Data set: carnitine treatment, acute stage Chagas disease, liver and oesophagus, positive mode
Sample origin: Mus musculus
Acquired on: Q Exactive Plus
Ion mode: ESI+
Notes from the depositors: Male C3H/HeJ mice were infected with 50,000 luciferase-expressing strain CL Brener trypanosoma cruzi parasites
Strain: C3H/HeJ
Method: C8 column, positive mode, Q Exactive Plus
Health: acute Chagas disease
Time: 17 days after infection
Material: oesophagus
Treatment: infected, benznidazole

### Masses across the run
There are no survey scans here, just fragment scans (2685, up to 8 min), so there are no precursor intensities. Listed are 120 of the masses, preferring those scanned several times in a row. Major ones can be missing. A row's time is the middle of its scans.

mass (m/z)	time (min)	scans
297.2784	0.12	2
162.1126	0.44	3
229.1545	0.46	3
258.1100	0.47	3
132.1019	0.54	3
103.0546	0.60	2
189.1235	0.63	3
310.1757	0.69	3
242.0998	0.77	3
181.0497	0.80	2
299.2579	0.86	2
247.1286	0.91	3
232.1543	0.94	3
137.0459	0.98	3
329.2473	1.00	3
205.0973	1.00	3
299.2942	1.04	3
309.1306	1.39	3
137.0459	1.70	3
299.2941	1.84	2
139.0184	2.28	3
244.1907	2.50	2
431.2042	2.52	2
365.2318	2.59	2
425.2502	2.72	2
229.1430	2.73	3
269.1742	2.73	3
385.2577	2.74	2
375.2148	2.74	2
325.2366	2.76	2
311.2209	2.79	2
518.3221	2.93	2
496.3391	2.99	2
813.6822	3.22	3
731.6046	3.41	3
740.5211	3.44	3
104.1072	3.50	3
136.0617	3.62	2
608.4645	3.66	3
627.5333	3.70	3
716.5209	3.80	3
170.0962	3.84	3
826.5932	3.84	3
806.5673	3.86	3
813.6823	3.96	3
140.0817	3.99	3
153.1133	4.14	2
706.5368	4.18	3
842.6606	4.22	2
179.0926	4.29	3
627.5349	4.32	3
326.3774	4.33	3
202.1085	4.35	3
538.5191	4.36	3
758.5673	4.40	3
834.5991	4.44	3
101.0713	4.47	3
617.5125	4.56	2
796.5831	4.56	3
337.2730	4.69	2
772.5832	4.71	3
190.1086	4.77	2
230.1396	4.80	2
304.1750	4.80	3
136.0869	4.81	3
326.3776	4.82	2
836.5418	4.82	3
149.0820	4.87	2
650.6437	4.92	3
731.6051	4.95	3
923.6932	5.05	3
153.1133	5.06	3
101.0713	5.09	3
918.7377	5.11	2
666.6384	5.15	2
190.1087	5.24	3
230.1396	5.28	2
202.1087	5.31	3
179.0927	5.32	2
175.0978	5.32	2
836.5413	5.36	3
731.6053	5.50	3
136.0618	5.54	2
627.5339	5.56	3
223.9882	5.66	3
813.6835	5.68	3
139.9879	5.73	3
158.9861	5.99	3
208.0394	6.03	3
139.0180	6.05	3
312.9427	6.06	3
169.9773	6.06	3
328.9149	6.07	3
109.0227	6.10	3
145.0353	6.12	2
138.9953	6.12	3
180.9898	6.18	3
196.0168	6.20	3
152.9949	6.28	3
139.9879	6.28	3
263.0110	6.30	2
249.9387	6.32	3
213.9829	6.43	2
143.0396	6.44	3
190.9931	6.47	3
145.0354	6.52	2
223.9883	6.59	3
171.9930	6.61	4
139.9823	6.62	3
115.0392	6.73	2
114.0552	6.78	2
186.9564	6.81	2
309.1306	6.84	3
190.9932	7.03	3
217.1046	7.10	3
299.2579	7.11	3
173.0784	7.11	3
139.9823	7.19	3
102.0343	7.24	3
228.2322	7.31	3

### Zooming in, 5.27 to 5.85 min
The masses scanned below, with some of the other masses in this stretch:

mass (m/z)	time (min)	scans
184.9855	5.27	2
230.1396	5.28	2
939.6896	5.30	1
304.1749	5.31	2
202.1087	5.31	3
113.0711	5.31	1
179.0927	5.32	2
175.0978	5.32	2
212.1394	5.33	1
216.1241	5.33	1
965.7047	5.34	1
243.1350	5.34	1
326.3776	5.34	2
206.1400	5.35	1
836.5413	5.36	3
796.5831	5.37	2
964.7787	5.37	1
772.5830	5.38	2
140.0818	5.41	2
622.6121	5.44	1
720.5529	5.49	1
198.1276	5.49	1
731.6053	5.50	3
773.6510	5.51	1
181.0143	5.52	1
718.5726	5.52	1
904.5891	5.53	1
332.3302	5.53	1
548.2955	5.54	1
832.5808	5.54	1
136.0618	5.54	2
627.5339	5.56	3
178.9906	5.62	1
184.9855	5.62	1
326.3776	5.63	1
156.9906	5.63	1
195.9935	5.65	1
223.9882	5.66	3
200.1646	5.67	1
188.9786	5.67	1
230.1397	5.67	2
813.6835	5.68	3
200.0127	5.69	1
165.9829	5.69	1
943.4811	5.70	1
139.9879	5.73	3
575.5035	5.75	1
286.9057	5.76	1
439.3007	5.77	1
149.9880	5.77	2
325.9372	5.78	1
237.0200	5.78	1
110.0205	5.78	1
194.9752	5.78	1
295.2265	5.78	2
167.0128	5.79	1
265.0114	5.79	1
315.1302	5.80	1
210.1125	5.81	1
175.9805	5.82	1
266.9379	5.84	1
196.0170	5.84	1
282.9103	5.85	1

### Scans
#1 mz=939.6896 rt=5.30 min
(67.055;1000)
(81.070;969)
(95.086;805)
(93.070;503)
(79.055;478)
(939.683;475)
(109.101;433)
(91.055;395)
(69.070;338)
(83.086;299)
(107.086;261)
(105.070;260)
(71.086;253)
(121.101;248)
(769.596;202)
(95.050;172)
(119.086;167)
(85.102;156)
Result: Low-mass fragments fit 121.101 C9H13+, 119.086 C9H11+, 109.101 C8H13+, 107.086 C8H11+, 105.070 C8H9+, 95.086 C7H11+, 95.050 C6H7O+, 93.070 C7H9+, 91.055 C7H7+, 85.102 C6H13+, 83.086 C6H11+, 81.070 C6H9+, 79.055 C6H7+, 71.086 C5H11+, 69.070 C5H9+, 67.055 C5H7+.

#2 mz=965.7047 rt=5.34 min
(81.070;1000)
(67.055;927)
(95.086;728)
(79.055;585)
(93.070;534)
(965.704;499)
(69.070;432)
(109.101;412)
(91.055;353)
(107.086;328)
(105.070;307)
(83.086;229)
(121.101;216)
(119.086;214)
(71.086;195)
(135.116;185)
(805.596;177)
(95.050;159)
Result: Low-mass fragments fit 135.116 C10H15+, 121.101 C9H13+, 119.086 C9H11+, 109.101 C8H13+, 107.086 C8H11+, 105.070 C8H9+, 95.086 C7H11+, 95.050 C6H7O+, 93.070 C7H9+, 91.055 C7H7+, 83.086 C6H11+, 81.070 C6H9+, 79.055 C6H7+, 71.086 C5H11+, 69.070 C5H9+, 67.055 C5H7+.

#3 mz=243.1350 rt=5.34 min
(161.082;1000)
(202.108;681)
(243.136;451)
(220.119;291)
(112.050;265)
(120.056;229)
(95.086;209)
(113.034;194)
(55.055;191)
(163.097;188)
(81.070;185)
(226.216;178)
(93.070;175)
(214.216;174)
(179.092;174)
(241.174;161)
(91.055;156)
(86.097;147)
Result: The ion is C12H15N6+. Another ion of the same compound would help confirm this. (p = 0.92).
Peak assignments: 55.055 C4H7+; 81.070 C6H9+; 91.055 C7H7+; 93.070 C7H9+; 95.086 C7H11+; 120.056 C6H6N3+; 161.082 C8H9N4+; 163.097 C8H11N4+; 202.108 C10H12N5+; 243.136 C12H15N6+ (precursor)

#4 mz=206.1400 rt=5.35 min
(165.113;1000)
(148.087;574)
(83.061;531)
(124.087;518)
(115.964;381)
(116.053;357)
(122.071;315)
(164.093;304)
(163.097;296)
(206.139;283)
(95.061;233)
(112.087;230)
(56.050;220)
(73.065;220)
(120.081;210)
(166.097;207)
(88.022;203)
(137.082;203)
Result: The ion is C10H16N5+. (p = 0.94).
Peak assignments: 56.050 C3H6N+; 83.061 C4H7N2+; 95.061 C5H7N2+; 112.087 C5H10N3+; 120.081 C8H10N+; 122.071 C6H8N3+; 124.087 C6H10N3+; 137.082 C6H9N4+; 148.087 C8H10N3+; 163.097 C8H11N4+; 164.093 C7H10N5+; 165.113 C8H13N4+; 206.139 C10H16N5+ (precursor)

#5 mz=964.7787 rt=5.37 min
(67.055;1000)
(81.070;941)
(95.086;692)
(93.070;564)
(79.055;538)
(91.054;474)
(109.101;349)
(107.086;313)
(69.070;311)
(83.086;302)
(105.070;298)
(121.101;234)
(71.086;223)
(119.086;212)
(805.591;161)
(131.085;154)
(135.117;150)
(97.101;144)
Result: Tentative composition C57H106NO10+.
Peak assignments: 67.055 C5H7+; 69.070 C5H9+; 71.086 C5H11+; 79.055 C6H7+; 81.070 C6H9+; 83.086 C6H11+; 91.054 C7H7+; 93.070 C7H9+; 95.086 C7H11+; 97.101 C7H13+; 105.070 C8H9+; 107.086 C8H11+; 109.101 C8H13+; 119.086 C9H11+; 121.101 C9H13+; 131.085 C10H11+; 135.117 C10H15+

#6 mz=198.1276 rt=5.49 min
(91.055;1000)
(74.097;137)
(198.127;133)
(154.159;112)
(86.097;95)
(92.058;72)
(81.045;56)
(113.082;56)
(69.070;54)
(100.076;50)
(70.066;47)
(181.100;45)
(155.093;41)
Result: The ion is C14H16N+. (p = 1.00). Likely class: Benzene and substituted derivatives.
Peak assignments: 69.070 C5H9+; 70.066 C4H8N+; 91.055 C7H7+; 198.127 C14H16N+ (precursor)

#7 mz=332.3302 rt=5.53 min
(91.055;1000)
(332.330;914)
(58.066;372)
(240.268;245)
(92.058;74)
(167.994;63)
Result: The ion is C23H42N+. (p = 1.00). Likely class: Benzene and substituted derivatives.
Peak assignments: 58.066 C3H8N+; 91.055 C7H7+; 240.268 C16H34N+; 332.330 C23H42N+ (precursor)

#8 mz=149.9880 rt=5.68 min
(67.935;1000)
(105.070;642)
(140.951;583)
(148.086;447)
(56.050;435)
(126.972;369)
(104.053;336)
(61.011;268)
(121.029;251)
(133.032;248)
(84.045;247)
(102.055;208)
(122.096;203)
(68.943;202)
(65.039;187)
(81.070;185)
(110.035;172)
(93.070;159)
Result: Not annotated.

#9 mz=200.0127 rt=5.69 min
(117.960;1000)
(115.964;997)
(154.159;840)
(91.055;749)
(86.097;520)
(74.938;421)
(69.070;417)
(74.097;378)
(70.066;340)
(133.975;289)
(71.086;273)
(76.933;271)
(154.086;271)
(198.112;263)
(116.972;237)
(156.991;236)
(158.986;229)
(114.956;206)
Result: Likely inorganic or metal-containing ion. This scan alone may not settle the call. (p = 0.78)

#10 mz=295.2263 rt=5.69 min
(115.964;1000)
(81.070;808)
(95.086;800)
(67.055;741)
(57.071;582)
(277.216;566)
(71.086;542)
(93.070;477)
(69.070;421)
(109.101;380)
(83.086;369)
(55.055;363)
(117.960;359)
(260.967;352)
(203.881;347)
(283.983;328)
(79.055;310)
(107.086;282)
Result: C18H31O3+; most likely C18H30O3 as [M+H]+. No structure assigned. (p = 0.85).
Peak assignments: 55.055 C4H7+; 57.071 C4H9+; 67.055 C5H7+; 69.070 C5H9+; 71.086 C5H11+; 79.055 C6H7+; 81.070 C6H9+; 83.086 C6H11+; 93.070 C7H9+; 95.086 C7H11+; 107.086 C8H11+; 109.101 C8H13+; 277.216 C18H29O2+

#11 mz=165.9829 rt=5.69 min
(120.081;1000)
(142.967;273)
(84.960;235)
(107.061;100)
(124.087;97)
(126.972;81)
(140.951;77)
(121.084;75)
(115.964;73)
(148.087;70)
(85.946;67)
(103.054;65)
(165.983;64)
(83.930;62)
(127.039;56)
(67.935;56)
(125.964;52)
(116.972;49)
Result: No confident match or formula.

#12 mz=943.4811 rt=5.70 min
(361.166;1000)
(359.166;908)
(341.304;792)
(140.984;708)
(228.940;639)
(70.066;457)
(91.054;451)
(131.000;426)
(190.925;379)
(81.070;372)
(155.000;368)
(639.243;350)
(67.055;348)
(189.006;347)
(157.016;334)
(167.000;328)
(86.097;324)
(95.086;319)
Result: Low-mass fragments fit 95.086 C7H11+, 91.054 C7H7+, 86.097 C5H12N+, 81.070 C6H9+, 70.066 C4H8N+, 67.055 C5H7+.

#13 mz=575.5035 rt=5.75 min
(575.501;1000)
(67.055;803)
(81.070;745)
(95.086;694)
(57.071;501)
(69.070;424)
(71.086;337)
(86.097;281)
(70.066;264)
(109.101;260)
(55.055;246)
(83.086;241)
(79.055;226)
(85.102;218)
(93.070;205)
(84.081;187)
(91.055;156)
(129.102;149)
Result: Low-mass fragments fit 109.101 C8H13+, 95.086 C7H11+, 93.070 C7H9+, 91.055 C7H7+, 86.097 C5H12N+, 85.102 C6H13+, 84.081 C5H10N+, 83.086 C6H11+, 81.070 C6H9+, 79.055 C6H7+, 71.086 C5H11+, 70.066 C4H8N+, 69.070 C5H9+, 67.055 C5H7+, 57.071 C4H9+, 55.055 C4H7+.

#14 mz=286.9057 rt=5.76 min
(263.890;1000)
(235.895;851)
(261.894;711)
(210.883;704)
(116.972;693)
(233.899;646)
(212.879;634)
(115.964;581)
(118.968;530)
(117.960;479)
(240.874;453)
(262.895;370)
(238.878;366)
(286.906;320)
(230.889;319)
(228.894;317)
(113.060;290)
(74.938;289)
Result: Likely inorganic or metal-containing ion. (p = 0.80)

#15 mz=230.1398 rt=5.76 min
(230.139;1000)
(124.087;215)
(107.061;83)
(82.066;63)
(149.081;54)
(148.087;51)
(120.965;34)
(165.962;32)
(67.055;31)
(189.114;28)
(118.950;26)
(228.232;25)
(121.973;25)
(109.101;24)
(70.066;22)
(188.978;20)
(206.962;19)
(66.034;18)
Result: Tentative composition C12H16N5+. (p = 0.76). Likely class: Diazines.
Peak assignments: 66.034 C4H4N+; 67.055 C5H7+; 70.066 C4H8N+; 82.066 C5H8N+; 107.061 C6H7N2+; 109.101 C8H13+; 124.087 C6H10N3+; 148.087 C8H10N3+; 189.114 C10H13N4+; 230.139 C12H16N5+ (precursor)

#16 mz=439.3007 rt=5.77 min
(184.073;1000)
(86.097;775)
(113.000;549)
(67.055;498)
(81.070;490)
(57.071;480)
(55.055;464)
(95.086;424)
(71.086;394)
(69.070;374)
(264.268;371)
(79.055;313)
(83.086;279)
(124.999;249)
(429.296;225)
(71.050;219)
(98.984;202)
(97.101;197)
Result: Low-mass fragments fit 97.101 C7H13+, 95.086 C7H11+, 86.097 C5H12N+, 83.086 C6H11+, 81.070 C6H9+, 79.055 C6H7+, 71.086 C5H11+, 71.050 C4H7O+, 69.070 C5H9+, 67.055 C5H7+, 57.071 C4H9+, 55.055 C4H7+.

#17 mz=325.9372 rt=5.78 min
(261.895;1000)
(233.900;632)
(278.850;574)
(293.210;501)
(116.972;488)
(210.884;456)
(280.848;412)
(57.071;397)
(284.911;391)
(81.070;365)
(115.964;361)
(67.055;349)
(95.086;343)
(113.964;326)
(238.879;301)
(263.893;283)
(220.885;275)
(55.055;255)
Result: Likely inorganic or metal-containing ion. (p = 0.80)

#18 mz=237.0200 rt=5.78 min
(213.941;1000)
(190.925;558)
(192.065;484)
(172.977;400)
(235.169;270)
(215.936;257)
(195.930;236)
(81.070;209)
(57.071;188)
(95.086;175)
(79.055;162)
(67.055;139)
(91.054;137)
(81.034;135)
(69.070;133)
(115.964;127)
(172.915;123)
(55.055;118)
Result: Low-mass fragments fit 91.054 C7H7+, 81.034 C5H5O+, 57.071 C4H9+, 55.055 C4H7+.

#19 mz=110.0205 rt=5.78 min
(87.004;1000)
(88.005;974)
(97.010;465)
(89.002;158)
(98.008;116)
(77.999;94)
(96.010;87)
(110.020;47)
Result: Likely inorganic or metal-containing ion. This scan alone may not settle the call. (p = 0.89)

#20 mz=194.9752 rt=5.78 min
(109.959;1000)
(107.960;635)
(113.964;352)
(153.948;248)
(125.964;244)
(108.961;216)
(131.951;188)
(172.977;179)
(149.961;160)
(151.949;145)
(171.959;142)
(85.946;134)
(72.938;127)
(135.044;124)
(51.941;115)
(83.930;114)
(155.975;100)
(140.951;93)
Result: Likely inorganic or metal-containing ion. (p = 0.80)

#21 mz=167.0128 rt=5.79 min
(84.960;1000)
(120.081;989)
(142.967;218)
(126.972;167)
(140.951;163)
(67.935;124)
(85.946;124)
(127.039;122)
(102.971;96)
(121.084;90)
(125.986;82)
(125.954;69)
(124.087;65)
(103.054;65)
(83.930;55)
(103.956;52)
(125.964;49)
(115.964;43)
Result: Likely inorganic or metal-containing ion. (p = 0.65)

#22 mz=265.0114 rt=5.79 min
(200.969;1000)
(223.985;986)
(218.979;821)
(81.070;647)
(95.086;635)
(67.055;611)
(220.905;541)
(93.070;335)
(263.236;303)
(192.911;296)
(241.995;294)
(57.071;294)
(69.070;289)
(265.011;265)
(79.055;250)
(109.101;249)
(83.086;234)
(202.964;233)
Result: Low-mass fragments fit 81.070 C6H9+, 79.055 C6H7+, 69.070 C5H9+, 67.055 C5H7+, 57.071 C4H9+.

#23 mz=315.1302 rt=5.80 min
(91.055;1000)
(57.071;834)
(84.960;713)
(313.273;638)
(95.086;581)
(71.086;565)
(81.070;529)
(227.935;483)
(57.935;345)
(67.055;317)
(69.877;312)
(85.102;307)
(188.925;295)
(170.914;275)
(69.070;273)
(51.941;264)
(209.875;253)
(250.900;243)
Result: Low-mass fragments fit 95.086 C7H11+, 91.055 C7H7+, 85.102 C6H13+, 81.070 C6H9+, 71.086 C5H11+, 69.070 C5H9+, 67.055 C5H7+, 57.071 C4H9+.

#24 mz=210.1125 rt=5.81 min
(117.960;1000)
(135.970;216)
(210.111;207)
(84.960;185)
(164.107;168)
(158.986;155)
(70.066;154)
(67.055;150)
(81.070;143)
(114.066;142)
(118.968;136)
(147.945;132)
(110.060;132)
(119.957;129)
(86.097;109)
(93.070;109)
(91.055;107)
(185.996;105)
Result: Tentative composition C11H16NO3+. Some main peaks are unassigned, so the spectrum may be mixed.

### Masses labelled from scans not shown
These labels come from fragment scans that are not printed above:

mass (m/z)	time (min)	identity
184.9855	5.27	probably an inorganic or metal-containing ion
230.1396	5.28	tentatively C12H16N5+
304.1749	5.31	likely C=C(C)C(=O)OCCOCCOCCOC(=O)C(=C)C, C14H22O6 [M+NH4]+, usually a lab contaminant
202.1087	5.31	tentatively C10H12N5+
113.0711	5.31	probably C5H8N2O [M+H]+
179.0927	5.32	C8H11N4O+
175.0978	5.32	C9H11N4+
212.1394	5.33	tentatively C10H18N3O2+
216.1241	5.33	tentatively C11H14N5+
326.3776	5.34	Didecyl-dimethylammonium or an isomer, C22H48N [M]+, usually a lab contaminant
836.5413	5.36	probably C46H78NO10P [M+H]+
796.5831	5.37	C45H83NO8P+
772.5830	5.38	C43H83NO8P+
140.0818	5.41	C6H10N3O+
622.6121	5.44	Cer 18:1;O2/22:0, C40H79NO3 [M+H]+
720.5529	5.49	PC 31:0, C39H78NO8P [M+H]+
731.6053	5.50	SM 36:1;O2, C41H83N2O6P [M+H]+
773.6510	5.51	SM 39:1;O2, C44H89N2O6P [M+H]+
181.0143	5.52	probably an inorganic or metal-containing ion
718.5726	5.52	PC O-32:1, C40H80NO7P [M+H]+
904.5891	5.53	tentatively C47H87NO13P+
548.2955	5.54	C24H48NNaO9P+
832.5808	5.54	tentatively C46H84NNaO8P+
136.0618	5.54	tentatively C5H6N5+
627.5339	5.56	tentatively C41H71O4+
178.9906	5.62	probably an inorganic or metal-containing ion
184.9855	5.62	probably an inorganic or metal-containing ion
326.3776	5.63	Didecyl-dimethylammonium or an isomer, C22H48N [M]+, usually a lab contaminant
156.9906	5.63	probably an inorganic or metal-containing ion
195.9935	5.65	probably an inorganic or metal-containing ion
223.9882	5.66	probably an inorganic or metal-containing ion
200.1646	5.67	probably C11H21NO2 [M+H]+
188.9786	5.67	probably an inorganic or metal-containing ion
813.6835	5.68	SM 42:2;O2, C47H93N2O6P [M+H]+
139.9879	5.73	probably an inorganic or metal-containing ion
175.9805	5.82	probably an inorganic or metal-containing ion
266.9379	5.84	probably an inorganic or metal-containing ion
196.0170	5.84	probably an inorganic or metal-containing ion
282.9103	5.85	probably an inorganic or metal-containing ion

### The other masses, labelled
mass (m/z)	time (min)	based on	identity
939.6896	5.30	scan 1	unknown
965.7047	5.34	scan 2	unknown
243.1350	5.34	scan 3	probably C12H15N6+
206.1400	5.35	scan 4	C10H16N5+
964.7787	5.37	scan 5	tentatively C57H106NO10+
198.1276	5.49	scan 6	C14H16N+
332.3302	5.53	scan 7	C23H42N+
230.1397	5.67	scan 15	tentatively C12H16N5+
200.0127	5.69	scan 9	probably an inorganic or metal-containing ion
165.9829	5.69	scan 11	unknown
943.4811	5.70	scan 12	unknown
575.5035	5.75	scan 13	unknown
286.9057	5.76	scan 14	probably an inorganic or metal-containing ion
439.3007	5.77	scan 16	unknown
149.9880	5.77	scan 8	unknown
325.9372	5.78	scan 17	probably an inorganic or metal-containing ion
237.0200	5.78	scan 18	unknown
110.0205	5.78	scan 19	probably an inorganic or metal-containing ion
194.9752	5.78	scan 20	probably an inorganic or metal-containing ion
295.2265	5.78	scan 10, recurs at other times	probably C18H30O3 [M+H]+ (perhaps background, or a peak's tail)
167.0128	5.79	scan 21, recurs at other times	probably an inorganic or metal-containing ion (perhaps background, or a peak's tail)
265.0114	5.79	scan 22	unknown
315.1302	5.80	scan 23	unknown
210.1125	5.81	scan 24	tentatively C11H16NO3+ (the spectrum may be mixed)